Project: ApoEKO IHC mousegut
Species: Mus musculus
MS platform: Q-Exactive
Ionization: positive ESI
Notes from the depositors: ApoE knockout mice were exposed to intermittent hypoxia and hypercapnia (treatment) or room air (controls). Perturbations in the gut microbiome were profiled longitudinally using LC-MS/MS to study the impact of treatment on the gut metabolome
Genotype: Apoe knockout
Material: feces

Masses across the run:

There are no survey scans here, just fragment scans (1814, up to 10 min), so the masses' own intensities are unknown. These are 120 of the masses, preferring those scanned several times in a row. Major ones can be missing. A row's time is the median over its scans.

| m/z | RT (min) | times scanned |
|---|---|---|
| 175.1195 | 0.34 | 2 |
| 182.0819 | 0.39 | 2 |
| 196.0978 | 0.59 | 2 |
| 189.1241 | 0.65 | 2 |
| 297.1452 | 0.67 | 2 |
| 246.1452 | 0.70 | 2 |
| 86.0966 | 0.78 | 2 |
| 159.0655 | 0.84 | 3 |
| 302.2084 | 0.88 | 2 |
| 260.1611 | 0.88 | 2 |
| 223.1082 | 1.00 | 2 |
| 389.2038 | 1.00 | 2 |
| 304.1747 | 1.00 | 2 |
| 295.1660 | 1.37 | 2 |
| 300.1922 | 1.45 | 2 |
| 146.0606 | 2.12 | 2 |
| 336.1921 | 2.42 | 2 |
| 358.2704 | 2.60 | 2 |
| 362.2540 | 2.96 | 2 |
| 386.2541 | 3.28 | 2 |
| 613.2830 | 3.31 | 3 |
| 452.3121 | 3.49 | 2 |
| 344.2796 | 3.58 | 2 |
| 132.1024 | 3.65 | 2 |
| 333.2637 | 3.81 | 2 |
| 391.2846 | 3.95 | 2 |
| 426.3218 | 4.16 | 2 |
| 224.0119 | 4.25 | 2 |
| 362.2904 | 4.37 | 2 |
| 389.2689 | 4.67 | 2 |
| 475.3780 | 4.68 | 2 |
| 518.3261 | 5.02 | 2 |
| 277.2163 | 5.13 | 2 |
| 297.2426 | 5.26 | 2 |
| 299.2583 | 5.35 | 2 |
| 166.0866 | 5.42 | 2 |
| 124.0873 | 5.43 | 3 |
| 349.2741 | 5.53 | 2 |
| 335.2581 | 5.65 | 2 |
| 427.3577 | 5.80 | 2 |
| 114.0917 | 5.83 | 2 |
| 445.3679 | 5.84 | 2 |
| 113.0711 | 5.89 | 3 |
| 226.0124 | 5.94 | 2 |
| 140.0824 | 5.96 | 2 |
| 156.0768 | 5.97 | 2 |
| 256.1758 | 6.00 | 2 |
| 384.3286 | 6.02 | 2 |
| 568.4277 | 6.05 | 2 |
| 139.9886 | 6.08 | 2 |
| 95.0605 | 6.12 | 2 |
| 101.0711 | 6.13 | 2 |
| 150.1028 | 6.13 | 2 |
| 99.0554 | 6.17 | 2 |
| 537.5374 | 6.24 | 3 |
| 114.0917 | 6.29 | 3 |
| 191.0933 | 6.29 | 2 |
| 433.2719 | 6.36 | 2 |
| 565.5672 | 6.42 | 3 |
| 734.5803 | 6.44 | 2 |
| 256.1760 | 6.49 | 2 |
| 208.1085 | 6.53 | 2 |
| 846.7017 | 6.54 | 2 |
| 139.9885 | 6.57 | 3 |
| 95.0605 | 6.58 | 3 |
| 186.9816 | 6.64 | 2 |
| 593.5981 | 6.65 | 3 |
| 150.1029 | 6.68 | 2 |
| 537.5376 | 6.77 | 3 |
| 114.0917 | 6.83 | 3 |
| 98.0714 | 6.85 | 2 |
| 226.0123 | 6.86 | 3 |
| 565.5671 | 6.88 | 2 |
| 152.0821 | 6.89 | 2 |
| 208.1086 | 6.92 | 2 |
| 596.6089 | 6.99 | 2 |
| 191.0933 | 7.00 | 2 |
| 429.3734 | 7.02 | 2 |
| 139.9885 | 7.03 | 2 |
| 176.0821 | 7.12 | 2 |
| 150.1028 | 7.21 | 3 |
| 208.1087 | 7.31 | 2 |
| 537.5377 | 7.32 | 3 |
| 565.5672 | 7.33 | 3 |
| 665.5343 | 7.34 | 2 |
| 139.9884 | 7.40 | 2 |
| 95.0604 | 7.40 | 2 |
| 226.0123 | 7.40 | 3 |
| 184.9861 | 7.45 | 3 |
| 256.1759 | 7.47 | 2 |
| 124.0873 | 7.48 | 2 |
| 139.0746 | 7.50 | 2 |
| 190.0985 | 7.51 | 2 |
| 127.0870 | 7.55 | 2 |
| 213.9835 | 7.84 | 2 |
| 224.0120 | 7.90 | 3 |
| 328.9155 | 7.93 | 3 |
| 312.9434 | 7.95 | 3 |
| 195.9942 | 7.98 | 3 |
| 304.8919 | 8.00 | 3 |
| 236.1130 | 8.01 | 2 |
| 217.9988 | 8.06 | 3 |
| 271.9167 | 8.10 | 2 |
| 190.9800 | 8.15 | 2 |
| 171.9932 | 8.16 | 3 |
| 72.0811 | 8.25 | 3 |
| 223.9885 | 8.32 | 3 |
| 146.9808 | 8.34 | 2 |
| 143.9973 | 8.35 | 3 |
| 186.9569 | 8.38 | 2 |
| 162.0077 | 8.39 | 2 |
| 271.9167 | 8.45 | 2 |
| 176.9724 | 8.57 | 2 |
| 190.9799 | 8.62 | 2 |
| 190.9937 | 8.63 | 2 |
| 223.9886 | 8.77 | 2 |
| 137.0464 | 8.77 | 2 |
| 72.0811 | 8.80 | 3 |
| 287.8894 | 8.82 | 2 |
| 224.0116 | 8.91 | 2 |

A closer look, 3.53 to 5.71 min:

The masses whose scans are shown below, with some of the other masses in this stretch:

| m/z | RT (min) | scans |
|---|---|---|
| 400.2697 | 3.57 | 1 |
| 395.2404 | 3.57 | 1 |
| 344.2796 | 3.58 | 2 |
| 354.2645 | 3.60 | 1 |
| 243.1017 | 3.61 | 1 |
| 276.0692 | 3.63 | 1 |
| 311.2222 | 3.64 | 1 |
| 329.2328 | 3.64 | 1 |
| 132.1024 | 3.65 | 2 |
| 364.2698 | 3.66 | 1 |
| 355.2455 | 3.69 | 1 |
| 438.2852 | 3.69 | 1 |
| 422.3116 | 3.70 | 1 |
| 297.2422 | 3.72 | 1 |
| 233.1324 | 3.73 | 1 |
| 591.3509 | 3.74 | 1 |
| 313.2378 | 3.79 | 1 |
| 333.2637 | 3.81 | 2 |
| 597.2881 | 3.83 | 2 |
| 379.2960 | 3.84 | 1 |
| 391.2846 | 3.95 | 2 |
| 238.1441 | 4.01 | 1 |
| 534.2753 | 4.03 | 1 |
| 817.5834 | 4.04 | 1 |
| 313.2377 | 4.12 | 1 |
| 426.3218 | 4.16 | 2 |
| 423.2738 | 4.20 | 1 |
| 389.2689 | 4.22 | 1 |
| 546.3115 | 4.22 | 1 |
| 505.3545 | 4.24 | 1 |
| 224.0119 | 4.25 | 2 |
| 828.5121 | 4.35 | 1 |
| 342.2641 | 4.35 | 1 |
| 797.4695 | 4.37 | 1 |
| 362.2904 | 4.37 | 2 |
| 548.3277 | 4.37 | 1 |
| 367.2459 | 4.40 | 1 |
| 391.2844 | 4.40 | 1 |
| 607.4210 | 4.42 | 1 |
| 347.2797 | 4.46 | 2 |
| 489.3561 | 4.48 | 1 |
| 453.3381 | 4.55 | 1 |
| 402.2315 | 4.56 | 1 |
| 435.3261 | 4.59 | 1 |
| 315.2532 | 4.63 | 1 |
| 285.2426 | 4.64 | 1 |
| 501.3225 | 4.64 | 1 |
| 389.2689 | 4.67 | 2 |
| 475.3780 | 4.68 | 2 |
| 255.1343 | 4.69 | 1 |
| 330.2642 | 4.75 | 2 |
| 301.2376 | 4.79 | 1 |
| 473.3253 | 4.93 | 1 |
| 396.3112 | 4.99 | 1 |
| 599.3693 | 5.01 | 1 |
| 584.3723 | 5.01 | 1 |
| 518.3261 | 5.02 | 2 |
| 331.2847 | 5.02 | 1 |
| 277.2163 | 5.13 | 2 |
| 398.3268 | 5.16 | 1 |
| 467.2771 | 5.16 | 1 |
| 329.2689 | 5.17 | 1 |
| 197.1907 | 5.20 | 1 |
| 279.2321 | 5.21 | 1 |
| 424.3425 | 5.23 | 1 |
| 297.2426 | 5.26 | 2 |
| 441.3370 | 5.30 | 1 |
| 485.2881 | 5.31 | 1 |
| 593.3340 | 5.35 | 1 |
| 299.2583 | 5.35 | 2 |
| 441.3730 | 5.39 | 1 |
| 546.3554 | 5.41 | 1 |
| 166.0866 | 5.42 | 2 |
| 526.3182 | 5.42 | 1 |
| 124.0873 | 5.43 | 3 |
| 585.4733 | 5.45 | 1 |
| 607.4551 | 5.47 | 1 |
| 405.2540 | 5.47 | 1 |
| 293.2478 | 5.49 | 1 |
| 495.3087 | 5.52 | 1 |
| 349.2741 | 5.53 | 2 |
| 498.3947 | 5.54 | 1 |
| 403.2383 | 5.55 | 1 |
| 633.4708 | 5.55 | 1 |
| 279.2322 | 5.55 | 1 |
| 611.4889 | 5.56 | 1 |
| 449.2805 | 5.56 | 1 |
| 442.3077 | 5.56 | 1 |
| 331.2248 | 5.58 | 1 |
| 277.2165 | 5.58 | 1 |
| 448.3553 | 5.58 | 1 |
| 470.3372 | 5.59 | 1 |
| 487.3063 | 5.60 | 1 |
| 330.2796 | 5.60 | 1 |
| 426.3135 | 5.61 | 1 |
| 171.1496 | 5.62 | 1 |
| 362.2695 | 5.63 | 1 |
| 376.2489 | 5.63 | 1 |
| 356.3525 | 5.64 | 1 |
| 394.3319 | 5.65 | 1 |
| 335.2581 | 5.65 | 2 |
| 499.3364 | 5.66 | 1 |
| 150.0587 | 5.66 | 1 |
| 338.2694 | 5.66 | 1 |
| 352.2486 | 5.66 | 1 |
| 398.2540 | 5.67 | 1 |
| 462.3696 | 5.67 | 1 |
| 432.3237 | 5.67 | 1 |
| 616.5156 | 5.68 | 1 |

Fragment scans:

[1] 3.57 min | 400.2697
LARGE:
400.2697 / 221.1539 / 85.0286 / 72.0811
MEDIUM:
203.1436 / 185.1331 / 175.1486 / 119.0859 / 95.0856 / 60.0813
[M+H]+ of CAR 14:2;O2, C21H37NO6 (rule-based lipid annotation).
Assigned peaks:
400.2697 = C21H38NO6+ (precursor)
221.1539 = C14H21O2+
203.1436 = C14H19O+
185.1331 = C14H17+
175.1486 = C13H19+
119.0859 = C9H11+
95.0856 = C7H11+
85.0286 = C4H5O2+
72.0811 = C4H10N+
60.0813 = C3H10N+

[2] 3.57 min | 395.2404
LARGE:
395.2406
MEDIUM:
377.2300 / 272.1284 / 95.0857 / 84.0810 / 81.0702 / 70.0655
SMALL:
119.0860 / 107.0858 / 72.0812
C18H31N6O4+ fits the precursor's mass; [M+H]+ of C18H30N6O4. Structure not assigned.
Assigned peaks:
395.2406 = C18H31N6O4+ (precursor)
377.2300 = C18H29N6O3+
119.0860 = C9H11+
107.0858 = C8H11+
95.0857 = C7H11+
84.0810 = C5H10N+
81.0702 = C6H9+
72.0812 = C4H10N+
70.0655 = C4H8N+

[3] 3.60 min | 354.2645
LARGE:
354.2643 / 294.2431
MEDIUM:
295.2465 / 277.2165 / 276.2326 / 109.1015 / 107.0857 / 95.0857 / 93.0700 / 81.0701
Ion formula C20H36NO4+; adduct and structure open.
Assigned peaks:
354.2643 = C20H36NO4+ (precursor)
294.2431 = C18H32NO2+
277.2165 = C18H29O2+
276.2326 = C18H30NO+
109.1015 = C8H13+
107.0857 = C8H11+
95.0857 = C7H11+
93.0700 = C7H9+
81.0701 = C6H9+

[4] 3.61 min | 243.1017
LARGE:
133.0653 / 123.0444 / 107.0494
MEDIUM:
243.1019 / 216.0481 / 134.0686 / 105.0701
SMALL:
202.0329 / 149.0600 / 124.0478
[M+H]+ of Equol (C15H14O3); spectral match. Oc1ccc(C2COc3cc(O)ccc3C2)cc1.
Assigned peaks:
243.1019 = C15H15O3+ (precursor)
149.0600 = C9H9O2+ (piece *C1COc2cc(O)ccc2C1)
133.0653 = C9H9O+
123.0444 = C7H7O2+
107.0494 = C7H7O+ hydroxybenzyl
105.0701 = C8H9+

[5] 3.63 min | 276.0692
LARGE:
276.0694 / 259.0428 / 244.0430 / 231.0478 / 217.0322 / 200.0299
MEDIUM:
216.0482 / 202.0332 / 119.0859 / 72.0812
Ion formula C14H14NO3S+; adduct and structure open.
Assigned peaks:
276.0694 = C14H14NO3S+ (precursor)
259.0428 = C14H11O3S+
244.0430 = C13H10NO2S+
231.0478 = C13H11O2S+
217.0322 = C12H9O2S+
216.0482 = C12H10NOS+
202.0332 = C11H8NOS+
200.0299 = C12H8OS+•
119.0859 = C9H11+

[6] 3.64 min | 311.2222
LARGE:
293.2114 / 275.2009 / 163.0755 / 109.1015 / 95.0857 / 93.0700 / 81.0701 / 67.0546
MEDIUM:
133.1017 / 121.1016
Ion formula C18H31O4+; adduct and structure open.
Assigned peaks:
293.2114 = C18H29O3+
275.2009 = C18H27O2+
163.0755 = C10H11O2+
133.1017 = C10H13+
121.1016 = C9H13+
109.1015 = C8H13+
95.0857 = C7H11+
93.0700 = C7H9+
81.0701 = C6H9+
67.0546 = C5H7+

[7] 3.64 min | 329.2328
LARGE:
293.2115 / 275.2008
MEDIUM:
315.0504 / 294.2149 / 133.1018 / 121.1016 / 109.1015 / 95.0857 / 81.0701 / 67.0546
Ion formula C18H33O5+; adduct and structure open. Class: Fatty Acyls.
Assigned peaks:
293.2115 = C18H29O3+
275.2008 = C18H27O2+
133.1018 = C10H13+
121.1016 = C9H13+
109.1015 = C8H13+
95.0857 = C7H11+
81.0701 = C6H9+
67.0546 = C5H7+

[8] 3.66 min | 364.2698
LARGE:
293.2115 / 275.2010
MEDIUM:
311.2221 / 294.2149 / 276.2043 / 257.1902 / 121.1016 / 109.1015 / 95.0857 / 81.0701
Likely formula C18H34O6 ([M+NH4]+, ion C18H38NO6+).
Assigned peaks:
311.2221 = C18H31O4+
293.2115 = C18H29O3+
275.2010 = C18H27O2+
121.1016 = C9H13+
109.1015 = C8H13+
95.0857 = C7H11+
81.0701 = C6H9+
Possible structures for C18H34O6 [M+NH4]+ (probability):
Phloionic acid, O=C(O)CCCCCCCC(O)C(O)CCCCCCCC(=O)O 0.46
other 0.54

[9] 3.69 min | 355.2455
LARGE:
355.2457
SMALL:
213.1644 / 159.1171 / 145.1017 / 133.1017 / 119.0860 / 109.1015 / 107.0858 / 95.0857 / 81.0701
Likely formula C18H36O5 ([M+Na]+, ion C18H36NaO5+). Class: Fatty Acyls. This ion alone may not settle the call.
Assigned peaks:
355.2457 = C18H36NaO5+ (precursor)
213.1644 = C16H21+
159.1171 = C12H15+
145.1017 = C11H13+
133.1017 = C10H13+
119.0860 = C9H11+
109.1015 = C8H13+
107.0858 = C8H11+
95.0857 = C7H11+
81.0701 = C6H9+

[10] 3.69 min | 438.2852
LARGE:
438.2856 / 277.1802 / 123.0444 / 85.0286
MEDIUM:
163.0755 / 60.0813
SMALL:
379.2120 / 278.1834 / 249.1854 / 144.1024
[M+H]+ of CAR 17:4;O2, C24H39NO6 (rule-based lipid annotation). The places of the oxygens and of any double bond are not determined.
Assigned peaks:
438.2856 = C24H40NO6+ (precursor)
379.2120 = C21H31O6+
277.1802 = C17H25O3+
249.1854 = C16H25O2+
163.0755 = C10H11O2+
144.1024 = C7H14NO2+
123.0444 = C7H7O2+
85.0286 = C4H5O2+
60.0813 = C3H10N+

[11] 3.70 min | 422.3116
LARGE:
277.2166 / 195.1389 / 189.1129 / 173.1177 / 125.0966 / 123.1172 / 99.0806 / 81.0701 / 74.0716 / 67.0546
Ion formula C21H44NO7+; adduct and structure open.
Assigned peaks:
277.2166 = C18H29O2+
195.1389 = C12H19O2+
189.1129 = C9H17O4+
173.1177 = C9H17O3+
125.0966 = C8H13O+
123.1172 = C9H15+
99.0806 = C6H11O+
81.0701 = C6H9+
67.0546 = C5H7+

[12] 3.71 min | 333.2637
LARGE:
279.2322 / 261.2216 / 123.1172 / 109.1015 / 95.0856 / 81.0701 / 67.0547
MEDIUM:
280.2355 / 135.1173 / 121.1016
Likely formula C18H36O5 ([M+H]+, ion C18H37O5+). Class: Fatty Acyls.
Assigned peaks:
279.2322 = C18H31O2+
261.2216 = C18H29O+
135.1173 = C10H15+
123.1172 = C9H15+
121.1016 = C9H13+
109.1015 = C8H13+
95.0856 = C7H11+
81.0701 = C6H9+
67.0547 = C5H7+
Possible structures for C18H36O5 [M+H]+ (probability):
CCCCCC(O)C(O)CC(O)CCCCCCCCC(=O)O (in silico) 0.05
9,10,13-trihydroxystearic acid, CCCCCC(O)CCC(O)C(O)CCCCCCCC(=O)O 0.04
9,12,13-trihydroxyoctadecanoic acid, CCCCCC(O)C(O)CCC(O)CCCCCCCC(=O)O (in silico) 0.03
other 0.88

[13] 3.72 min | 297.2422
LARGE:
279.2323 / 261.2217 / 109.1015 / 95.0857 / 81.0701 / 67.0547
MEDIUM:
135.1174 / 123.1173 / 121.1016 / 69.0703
Ion formula C18H33O3+; adduct and structure open.
Assigned peaks:
279.2323 = C18H31O2+
261.2217 = C18H29O+
135.1174 = C10H15+
123.1173 = C9H15+
121.1016 = C9H13+
109.1015 = C8H13+
95.0857 = C7H11+
81.0701 = C6H9+
69.0703 = C5H9+
67.0547 = C5H7+

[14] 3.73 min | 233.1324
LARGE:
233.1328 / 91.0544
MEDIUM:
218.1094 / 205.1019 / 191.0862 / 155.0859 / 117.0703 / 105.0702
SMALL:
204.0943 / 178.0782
Ion formula C18H17+; adduct and structure open.
Assigned peaks:
233.1328 = C18H17+ (precursor)
218.1094 = C17H14+•
205.1019 = C16H13+
191.0862 = C15H11+
155.0859 = C12H11+
117.0703 = C9H9+
105.0702 = C8H9+
91.0544 = C7H7+

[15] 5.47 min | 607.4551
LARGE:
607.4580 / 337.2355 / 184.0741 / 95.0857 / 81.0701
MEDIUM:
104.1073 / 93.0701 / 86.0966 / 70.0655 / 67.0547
Fragments with one fitting formula: 104.1073 C5H14NO+, 95.0857 C7H11+, 93.0701 C7H9+, 86.0966 C5H12N+, 81.0701 C6H9+, 70.0655 C4H8N+, 67.0547 C5H7+. No formula scored well. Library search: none.

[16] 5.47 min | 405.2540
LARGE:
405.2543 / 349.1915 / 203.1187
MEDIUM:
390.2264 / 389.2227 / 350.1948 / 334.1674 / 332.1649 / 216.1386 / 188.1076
Neutral losses: C4H8 to 349.1915. Candidate ion formulas, none certain: C26H33N2O2+, score 0.90. The first would be C26H32N2O2 as [M+H]+. Under C26H33N2O2+: assigned product ions: 389.2227 C25H29N2O2+, 349.1915 C22H25N2O2+, 332.1649 C22H22NO2+, 216.1386 C14H18NO+, 203.1187 C12H15N2O+, 188.1076 C12H14NO+. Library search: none.

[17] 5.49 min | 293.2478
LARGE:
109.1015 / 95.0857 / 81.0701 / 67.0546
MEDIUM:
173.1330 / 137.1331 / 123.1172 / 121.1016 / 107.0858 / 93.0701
Tentatively the lipid FA 18:3 methyl ester (C19H32O2, [M+H]+).
Assigned peaks:
137.1331 = C10H17+
123.1172 = C9H15+
121.1016 = C9H13+
109.1015 = C8H13+
107.0858 = C8H11+
95.0857 = C7H11+
93.0701 = C7H9+
81.0701 = C6H9+
67.0546 = C5H7+

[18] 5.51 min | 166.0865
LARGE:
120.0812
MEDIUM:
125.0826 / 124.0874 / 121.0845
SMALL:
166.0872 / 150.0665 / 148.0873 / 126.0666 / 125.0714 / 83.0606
Likely Phenylalanine, NC(Cc1ccccc1)C(=O)O (C9H11NO2, [M+H]+).
Assigned peaks:
166.0872 = C9H12NO2+ (precursor)
120.0812 = C8H10N+ phenylalanine immonium
Possible structures for C9H11NO2 [M+H]+ (probability):
Phenylalanine, NC(Cc1ccccc1)C(=O)O 0.89
other 0.11

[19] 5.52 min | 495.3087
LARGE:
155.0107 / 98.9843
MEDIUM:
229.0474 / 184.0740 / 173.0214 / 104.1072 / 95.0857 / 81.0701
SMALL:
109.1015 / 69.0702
Likely formula C24H47O8P ([M+H]+, ion C24H48O8P+).
Assigned peaks:
229.0474 = C6H14O7P+
173.0214 = C3H10O6P+
155.0107 = C3H8O5P+
109.1015 = C8H13+
98.9843 = H4O4P+
95.0857 = C7H11+
81.0701 = C6H9+
69.0702 = C5H9+

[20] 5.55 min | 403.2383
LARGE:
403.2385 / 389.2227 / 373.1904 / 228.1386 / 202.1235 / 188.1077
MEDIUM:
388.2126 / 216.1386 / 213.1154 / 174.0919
The ion at 202.1235 would be the monomer if this is a proton-bound dimer. Candidate ion formulas, none certain: C26H31N2O2+, score 0.61. The first would be C26H30N2O2 as [M+H]+. Under C26H31N2O2+: fragments: 389.2227 C25H29N2O2+, 228.1386 C15H18NO+, 216.1386 C14H18NO+, 202.1235 C13H16NO+, 188.1077 C12H14NO+, 174.0919 C11H12NO+. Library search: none.

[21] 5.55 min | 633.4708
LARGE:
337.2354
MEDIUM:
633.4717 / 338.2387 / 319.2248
Likely formula C36H66O7 ([M+Na]+, ion C36H66NaO7+).
Assigned peaks:
633.4717 = C36H66NaO7+ (precursor)
337.2354 = C18H34NaO4+
319.2248 = C18H32NaO3+
Possible structures for C36H66O7 [M+Na]+ (probability):
CCCCCC=CCC(O)C(O)CCCCCCCC(=O)OC(CCCCCCCC(=O)O)C(O)CC=CCCCCC (in silico) 0.06
CCCCCC=CCC(O)C(O)CCCCCCCC(=O)OC(CC=CCCCCC)C(O)CCCCCCCC(=O)O (in silico) 0.03
CCCCCCC(O)CC=CCCCCCCC(O)C(=O)OC(CCCCCCC=CCC(O)CCCCCC)C(=O)O (in silico) 0.03
other 0.88

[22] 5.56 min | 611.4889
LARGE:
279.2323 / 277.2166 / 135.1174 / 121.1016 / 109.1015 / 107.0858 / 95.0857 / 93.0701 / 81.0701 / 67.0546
Elutes with scan 21, and the two masses fit one molecule, C36H66O7, as [M+Na]+ there and [M+H]+ here. So this ion is probably C36H67O7+.
Assigned peaks:
279.2323 = C18H31O2+
277.2166 = C18H29O2+
135.1174 = C10H15+
121.1016 = C9H13+
109.1015 = C8H13+
107.0858 = C8H11+
95.0857 = C7H11+
93.0701 = C7H9+
81.0701 = C6H9+
67.0546 = C5H7+
Possible structures for C36H68O8 [M+H-H2O]+ (probability):
CCCCCC=CCC(O)C(O)CCCCCCCC(=O)OC(CCCCCCCC(=O)O)C(O)CCCCCCCCO (in silico) 0.07
CCCCCC=CCC(O)C(O)CCCCCCCC(=O)OC(CCCCCCCC(=O)O)C(O)CC(O)CCCCCC (in silico) 0.06
other 0.87

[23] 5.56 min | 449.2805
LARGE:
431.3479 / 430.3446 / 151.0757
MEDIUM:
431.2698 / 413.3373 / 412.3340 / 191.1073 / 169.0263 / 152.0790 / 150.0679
Ion formula probably C28H37N2O3+. A better scan would help confirm this.
Assigned peaks:
431.2698 = C28H35N2O2+
191.1073 = C12H15O2+
151.0757 = C9H11O2+
150.0679 = C9H10O2+•

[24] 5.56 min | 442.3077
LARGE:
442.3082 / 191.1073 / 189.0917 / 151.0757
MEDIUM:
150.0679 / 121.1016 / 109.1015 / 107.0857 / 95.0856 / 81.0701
Candidate ion formulas, none certain: C26H40N3O3+, score 0.66. The first would be C26H39N3O3 as [M+H]+. Under C26H40N3O3+: assigned ions: 191.1073 C12H15O2+, 189.0917 C12H13O2+, 151.0757 C9H11O2+, 121.1016 C9H13+, 109.1015 C8H13+, 107.0857 C8H11+, 95.0856 C7H11+, 81.0701 C6H9+. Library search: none.

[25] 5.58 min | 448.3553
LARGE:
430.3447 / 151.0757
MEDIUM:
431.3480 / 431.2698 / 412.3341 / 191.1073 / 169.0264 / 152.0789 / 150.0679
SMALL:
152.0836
Neutral losses: H2O to 430.3447, 2 H2O to 412.3341. Candidate ion formulas, none certain: C24H51NO4P+, score 0.36. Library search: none.

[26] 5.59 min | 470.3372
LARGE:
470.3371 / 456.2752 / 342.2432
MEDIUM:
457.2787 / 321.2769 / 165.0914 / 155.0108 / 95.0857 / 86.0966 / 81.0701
Fragments with one fitting formula: 95.0857 C7H11+, 86.0966 C5H12N+, 81.0701 C6H9+. No formula scored well. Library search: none.

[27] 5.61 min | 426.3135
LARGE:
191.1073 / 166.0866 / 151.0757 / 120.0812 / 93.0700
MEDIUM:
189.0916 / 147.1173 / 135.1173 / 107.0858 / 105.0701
Fragments with one fitting formula: 147.1173 C11H15+, 135.1173 C10H15+, 120.0812 C8H10N+, 107.0858 C8H11+, 105.0701 C8H9+, 93.0700 C7H9+. Candidate ion formulas, none certain: C24H45NO3P+, score 0.45. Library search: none.

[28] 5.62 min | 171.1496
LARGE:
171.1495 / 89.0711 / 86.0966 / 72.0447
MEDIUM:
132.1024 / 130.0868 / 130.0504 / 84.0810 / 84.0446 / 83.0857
Likely formula C9H18N2O ([M+H]+, ion C9H19N2O+).
Assigned peaks:
171.1495 = C9H19N2O+ (precursor)
89.0711 = C3H9N2O+
86.0966 = C5H12N+
84.0810 = C5H10N+
84.0446 = C4H6NO+
83.0857 = C6H11+
72.0447 = C3H6NO+
Possible structures for C9H18N2O [M+H]+ (probability):
3-Cyclohexyl-1,1-dimethylurea, CN(C)C(=O)NC1CCCCC1 0.44
other 0.56

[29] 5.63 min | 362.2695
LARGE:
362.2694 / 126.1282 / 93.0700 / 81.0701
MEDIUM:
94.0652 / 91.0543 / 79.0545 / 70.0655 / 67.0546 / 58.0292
Ion formula C22H36NO3+; adduct and structure open.
Assigned peaks:
362.2694 = C22H36NO3+ (precursor)
126.1282 = C8H16N+
94.0652 = C6H8N+
93.0700 = C7H9+
91.0543 = C7H7+
81.0701 = C6H9+
79.0545 = C6H7+
70.0655 = C4H8N+
67.0546 = C5H7+
58.0292 = C2H4NO+

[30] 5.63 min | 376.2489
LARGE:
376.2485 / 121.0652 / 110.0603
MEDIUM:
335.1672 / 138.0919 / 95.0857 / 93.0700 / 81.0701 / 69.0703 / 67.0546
Ion formula C22H34NO4+; adduct and structure open.
Assigned peaks:
376.2485 = C22H34NO4+ (precursor)
138.0919 = C8H12NO+
121.0652 = C8H9O+
110.0603 = C6H8NO+
95.0857 = C7H11+
93.0700 = C7H9+
81.0701 = C6H9+
69.0703 = C5H9+
67.0546 = C5H7+

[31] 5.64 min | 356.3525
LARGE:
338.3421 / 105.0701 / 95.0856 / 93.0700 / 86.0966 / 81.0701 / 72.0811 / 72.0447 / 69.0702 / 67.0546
Likely formula C22H45NO2 ([M+H]+, ion C22H46NO2+).
Assigned peaks:
338.3421 = C22H44NO+
105.0701 = C8H9+
95.0856 = C7H11+
93.0700 = C7H9+
86.0966 = C5H12N+
81.0701 = C6H9+
72.0811 = C4H10N+
72.0447 = C3H6NO+
69.0702 = C5H9+
67.0546 = C5H7+

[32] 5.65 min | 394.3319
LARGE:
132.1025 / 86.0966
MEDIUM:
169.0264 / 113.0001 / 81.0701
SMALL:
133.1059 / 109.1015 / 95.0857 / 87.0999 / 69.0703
Tentatively the lipid FA 18:2 amide of leucine (C24H43NO3, [M+H]+).
Assigned peaks:
132.1025 = C6H14NO2+
109.1015 = C8H13+
95.0857 = C7H11+
86.0966 = C5H12N+
81.0701 = C6H9+
69.0703 = C5H9+

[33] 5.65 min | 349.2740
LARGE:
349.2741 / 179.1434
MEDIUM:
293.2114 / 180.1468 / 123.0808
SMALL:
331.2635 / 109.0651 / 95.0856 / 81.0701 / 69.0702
Likely formula C22H36O3 ([M+H]+, ion C22H37O3+).
Assigned peaks:
349.2741 = C22H37O3+ (precursor)
331.2635 = C22H35O2+
293.2114 = C18H29O3+
179.1434 = C12H19O+
123.0808 = C8H11O+
109.0651 = C7H9O+
95.0856 = C7H11+
81.0701 = C6H9+
69.0702 = C5H9+
Possible structures for C22H36O3 [M+H]+ (probability):
CCCC=Cc1oc(CCCCCCCCCCC(=O)O)c(C)c1C 0.41
other 0.59

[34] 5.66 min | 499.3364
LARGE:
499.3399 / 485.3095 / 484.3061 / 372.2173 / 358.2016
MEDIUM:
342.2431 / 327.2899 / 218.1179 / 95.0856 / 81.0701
Fragments with one fitting formula: 95.0856 C7H11+, 81.0701 C6H9+. No formula scored well. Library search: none.

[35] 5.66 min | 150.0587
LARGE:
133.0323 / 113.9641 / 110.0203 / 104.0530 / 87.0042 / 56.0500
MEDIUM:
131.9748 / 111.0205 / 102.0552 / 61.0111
Ion formula C5H12NO2S+; adduct and structure open.

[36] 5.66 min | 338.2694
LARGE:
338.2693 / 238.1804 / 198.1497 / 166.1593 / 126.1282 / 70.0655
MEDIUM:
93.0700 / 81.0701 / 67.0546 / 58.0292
Ion formula C20H36NO3+; adduct and structure open.
Assigned peaks:
338.2693 = C20H36NO3+ (precursor)
238.1804 = C14H24NO2+
198.1497 = C11H20NO2+
166.1593 = C11H20N+
126.1282 = C8H16N+
93.0700 = C7H9+
81.0701 = C6H9+
70.0655 = C4H8N+
67.0546 = C5H7+
58.0292 = C2H4NO+

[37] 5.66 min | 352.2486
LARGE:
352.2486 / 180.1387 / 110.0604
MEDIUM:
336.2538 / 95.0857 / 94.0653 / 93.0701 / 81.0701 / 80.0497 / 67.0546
Ion formula C20H34NO4+; adduct and structure open.
Assigned peaks:
352.2486 = C20H34NO4+ (precursor)
180.1387 = C11H18NO+
110.0604 = C6H8NO+
95.0857 = C7H11+
94.0653 = C6H8N+
93.0701 = C7H9+
81.0701 = C6H9+
80.0497 = C5H6N+
67.0546 = C5H7+

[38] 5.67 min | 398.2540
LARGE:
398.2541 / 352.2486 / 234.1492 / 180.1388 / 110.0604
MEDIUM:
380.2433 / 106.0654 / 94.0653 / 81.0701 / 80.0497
Ion formula C21H36NO6+; adduct and structure open.
Assigned peaks:
398.2541 = C21H36NO6+ (precursor)
380.2433 = C21H34NO5+
352.2486 = C20H34NO4+
234.1492 = C14H20NO2+
180.1388 = C11H18NO+
110.0604 = C6H8NO+
106.0654 = C7H8N+
94.0653 = C6H8N+
81.0701 = C6H9+
80.0497 = C5H6N+

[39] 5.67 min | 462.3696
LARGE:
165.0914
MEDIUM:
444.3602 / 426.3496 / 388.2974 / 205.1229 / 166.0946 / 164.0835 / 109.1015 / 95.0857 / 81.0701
Neutral losses: H2O to 444.3602, 2 H2O to 426.3496. Candidate ion formulas, none certain: C27H48N3O3+, score 0.87; C25H53NO4P+, score 0.13. The first would be C27H47N3O3 as [M+H]+. Under C27H48N3O3+: fragment formulas: 444.3602 C27H46N3O2+, 426.3496 C27H44N3O+, 388.2974 C23H38N3O2+, 205.1229 C13H17O2+, 165.0914 C10H13O2+, 109.1015 C8H13+, 95.0857 C7H11+, 81.0701 C6H9+. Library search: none.

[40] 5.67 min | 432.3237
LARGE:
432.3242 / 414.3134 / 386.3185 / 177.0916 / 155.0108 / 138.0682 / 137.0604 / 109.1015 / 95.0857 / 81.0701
Neutral losses: H2O to 414.3134, CH2O2 to 386.3185. Candidate ion formulas, none certain: C25H42N3O3+, score 0.57. The first would be C25H41N3O3 as [M+H]+. Under C25H42N3O3+: fragment formulas: 414.3134 C25H40N3O2+, 386.3185 C24H40N3O+, 177.0916 C11H13O2+, 137.0604 C8H9O2+, 109.1015 C8H13+, 95.0857 C7H11+, 81.0701 C6H9+. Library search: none.

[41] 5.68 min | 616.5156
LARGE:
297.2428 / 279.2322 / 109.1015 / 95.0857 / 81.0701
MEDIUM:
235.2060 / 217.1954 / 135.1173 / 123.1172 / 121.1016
Ion formula C35H70NO7+; adduct and structure open. Class: Fatty Acyls.
Assigned peaks:
297.2428 = C18H33O3+
279.2322 = C18H31O2+
235.2060 = C16H27O+
217.1954 = C16H25+
135.1173 = C10H15+
123.1172 = C9H15+
121.1016 = C9H13+
109.1015 = C8H13+
95.0857 = C7H11+
81.0701 = C6H9+

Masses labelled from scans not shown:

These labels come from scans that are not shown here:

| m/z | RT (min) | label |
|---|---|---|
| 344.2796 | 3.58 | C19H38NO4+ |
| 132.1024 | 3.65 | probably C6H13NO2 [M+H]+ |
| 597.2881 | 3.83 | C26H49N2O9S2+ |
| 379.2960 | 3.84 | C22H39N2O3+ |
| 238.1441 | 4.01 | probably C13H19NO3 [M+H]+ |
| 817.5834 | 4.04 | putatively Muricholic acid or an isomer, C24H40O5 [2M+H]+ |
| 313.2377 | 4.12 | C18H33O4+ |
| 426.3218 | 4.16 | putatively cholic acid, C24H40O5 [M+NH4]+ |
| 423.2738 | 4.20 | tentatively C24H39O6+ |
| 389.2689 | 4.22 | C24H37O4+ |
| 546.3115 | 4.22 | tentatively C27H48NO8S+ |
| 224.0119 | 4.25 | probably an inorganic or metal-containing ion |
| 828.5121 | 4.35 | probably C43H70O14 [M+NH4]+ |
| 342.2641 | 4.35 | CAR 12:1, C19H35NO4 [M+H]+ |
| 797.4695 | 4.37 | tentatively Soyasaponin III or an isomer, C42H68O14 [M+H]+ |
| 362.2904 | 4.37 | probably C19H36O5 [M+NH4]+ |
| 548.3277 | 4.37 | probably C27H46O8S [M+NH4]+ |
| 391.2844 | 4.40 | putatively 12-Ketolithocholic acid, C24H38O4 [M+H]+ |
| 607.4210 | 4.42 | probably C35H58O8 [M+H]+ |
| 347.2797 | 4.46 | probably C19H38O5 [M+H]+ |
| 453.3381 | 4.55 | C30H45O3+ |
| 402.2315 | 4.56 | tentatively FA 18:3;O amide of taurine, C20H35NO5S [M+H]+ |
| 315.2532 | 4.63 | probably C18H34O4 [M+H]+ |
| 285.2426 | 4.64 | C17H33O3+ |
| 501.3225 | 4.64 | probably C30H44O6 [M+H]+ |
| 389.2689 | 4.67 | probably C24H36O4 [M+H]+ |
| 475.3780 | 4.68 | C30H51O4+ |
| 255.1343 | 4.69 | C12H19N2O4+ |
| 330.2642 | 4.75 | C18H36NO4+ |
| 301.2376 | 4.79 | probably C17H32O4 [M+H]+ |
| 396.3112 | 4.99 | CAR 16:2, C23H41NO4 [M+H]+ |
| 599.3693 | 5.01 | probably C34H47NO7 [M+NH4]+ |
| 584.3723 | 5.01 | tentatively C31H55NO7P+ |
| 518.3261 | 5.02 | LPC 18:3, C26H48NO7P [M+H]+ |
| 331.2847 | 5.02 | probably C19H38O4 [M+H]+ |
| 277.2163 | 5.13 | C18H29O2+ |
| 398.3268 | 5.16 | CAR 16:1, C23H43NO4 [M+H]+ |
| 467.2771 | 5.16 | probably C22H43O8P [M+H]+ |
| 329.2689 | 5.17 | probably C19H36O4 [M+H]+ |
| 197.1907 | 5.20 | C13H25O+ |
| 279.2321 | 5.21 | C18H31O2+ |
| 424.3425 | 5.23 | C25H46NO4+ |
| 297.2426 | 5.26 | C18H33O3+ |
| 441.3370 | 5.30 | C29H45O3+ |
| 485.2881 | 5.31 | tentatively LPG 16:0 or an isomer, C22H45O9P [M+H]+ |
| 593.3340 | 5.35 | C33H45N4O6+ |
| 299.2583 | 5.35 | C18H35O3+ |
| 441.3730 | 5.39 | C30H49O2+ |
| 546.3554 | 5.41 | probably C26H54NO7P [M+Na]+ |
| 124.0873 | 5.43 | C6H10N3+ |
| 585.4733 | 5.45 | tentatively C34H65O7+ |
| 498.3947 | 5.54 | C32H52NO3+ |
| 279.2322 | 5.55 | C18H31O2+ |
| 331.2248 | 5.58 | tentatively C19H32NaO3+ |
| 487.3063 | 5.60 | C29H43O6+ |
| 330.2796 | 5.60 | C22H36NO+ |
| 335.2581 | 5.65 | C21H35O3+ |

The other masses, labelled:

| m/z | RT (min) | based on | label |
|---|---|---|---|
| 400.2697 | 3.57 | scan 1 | CAR 14:2;O2, C21H37NO6 [M+H]+ |
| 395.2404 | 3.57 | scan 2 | probably C18H30N6O4 [M+H]+ |
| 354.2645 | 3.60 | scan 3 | C20H36NO4+ |
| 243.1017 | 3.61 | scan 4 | putatively Equol, C15H14O3 [M+H]+ |
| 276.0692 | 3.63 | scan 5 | C14H14NO3S+ |
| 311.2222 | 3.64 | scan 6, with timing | probably [M+H-2H2O]+ of the molecule that gives 364.2698 (C18H34O6) |
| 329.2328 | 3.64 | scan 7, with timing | probably [M+H-H2O]+ of the molecule that gives 364.2698 (C18H34O6) |
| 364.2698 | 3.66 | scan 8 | probably C18H34O6 [M+NH4]+ |
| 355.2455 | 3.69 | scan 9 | probably C18H36O5 [M+Na]+ |
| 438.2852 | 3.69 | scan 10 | CAR 17:4;O2, C24H39NO6 [M+H]+ |
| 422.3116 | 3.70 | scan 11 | C21H44NO7+ |
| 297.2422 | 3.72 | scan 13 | C18H33O3+ |
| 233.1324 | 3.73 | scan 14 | C18H17+ |
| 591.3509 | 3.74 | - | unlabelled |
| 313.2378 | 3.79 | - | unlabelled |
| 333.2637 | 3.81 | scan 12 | probably C18H36O5 [M+H]+ |
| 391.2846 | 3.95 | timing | probably [M+H-H2O]+ of the molecule that gives 817.5834 (putatively Muricholic acid or an isomer) |
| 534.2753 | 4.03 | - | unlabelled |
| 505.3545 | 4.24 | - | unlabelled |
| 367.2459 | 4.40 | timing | probably [M+Na]+ of the molecule that gives 362.2904 (C19H36O5) |
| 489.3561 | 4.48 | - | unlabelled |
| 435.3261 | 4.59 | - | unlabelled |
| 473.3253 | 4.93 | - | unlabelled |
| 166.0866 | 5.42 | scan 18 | likely Phenylalanine, C9H11NO2 [M+H]+ |
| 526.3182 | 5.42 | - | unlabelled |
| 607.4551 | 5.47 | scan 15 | unlabelled |
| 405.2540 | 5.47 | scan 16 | unlabelled |
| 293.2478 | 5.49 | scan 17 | tentatively FA 18:3 methyl ester, C19H32O2 [M+H]+ |
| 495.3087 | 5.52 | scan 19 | probably C24H47O8P [M+H]+ |
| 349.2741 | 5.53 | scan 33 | probably C22H36O3 [M+H]+ |
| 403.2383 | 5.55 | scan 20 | unlabelled |
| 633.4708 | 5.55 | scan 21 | probably C36H66O7 [M+Na]+ |
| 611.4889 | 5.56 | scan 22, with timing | probably [M+H]+ of the molecule that gives 633.4708 (C36H66O7) |
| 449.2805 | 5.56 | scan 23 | tentatively C28H37N2O3+ |
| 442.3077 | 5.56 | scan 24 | unlabelled |
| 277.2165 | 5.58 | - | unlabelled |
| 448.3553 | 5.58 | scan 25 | unlabelled |
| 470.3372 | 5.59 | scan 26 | unlabelled |
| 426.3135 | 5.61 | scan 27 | unlabelled |
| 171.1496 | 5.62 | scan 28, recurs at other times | probably C9H18N2O [M+H]+ (perhaps background, or a peak's tail) |
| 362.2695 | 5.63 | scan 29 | C22H36NO3+ |
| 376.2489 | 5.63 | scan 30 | C22H34NO4+ |
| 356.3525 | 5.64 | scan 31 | probably C22H45NO2 [M+H]+ |
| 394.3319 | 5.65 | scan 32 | tentatively FA 18:2 amide of leucine, C24H43NO3 [M+H]+ |
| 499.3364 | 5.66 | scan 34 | unlabelled |
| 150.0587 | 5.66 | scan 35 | probably C5H12NO2S+ |
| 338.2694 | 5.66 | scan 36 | C20H36NO3+ |
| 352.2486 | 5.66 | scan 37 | C20H34NO4+ |
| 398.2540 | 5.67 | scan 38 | C21H36NO6+ |
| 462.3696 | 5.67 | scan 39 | unlabelled |
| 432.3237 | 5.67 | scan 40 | unlabelled |
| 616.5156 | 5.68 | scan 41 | C35H70NO7+ |

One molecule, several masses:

- At 3.66 min, 3 masses probably come from one molecule, C18H34O6: 364.2698 [M+NH4]+, 329.2328 [M+H-H2O]+ and 311.2222 [M+H-2H2O]+.
- At 4.04 min, 2 masses probably come from one molecule, putatively Muricholic acid or an isomer (C24H40O5): 817.5834 [2M+H]+ and 391.2846 [M+H-H2O]+.
- At 4.37 min, 2 masses probably come from one molecule, C19H36O5: 362.2904 [M+NH4]+ and 367.2459 [M+Na]+.
- At 5.55 min, 2 masses probably come from one molecule, C36H66O7: 633.4708 [M+Na]+ and 611.4889 [M+H]+.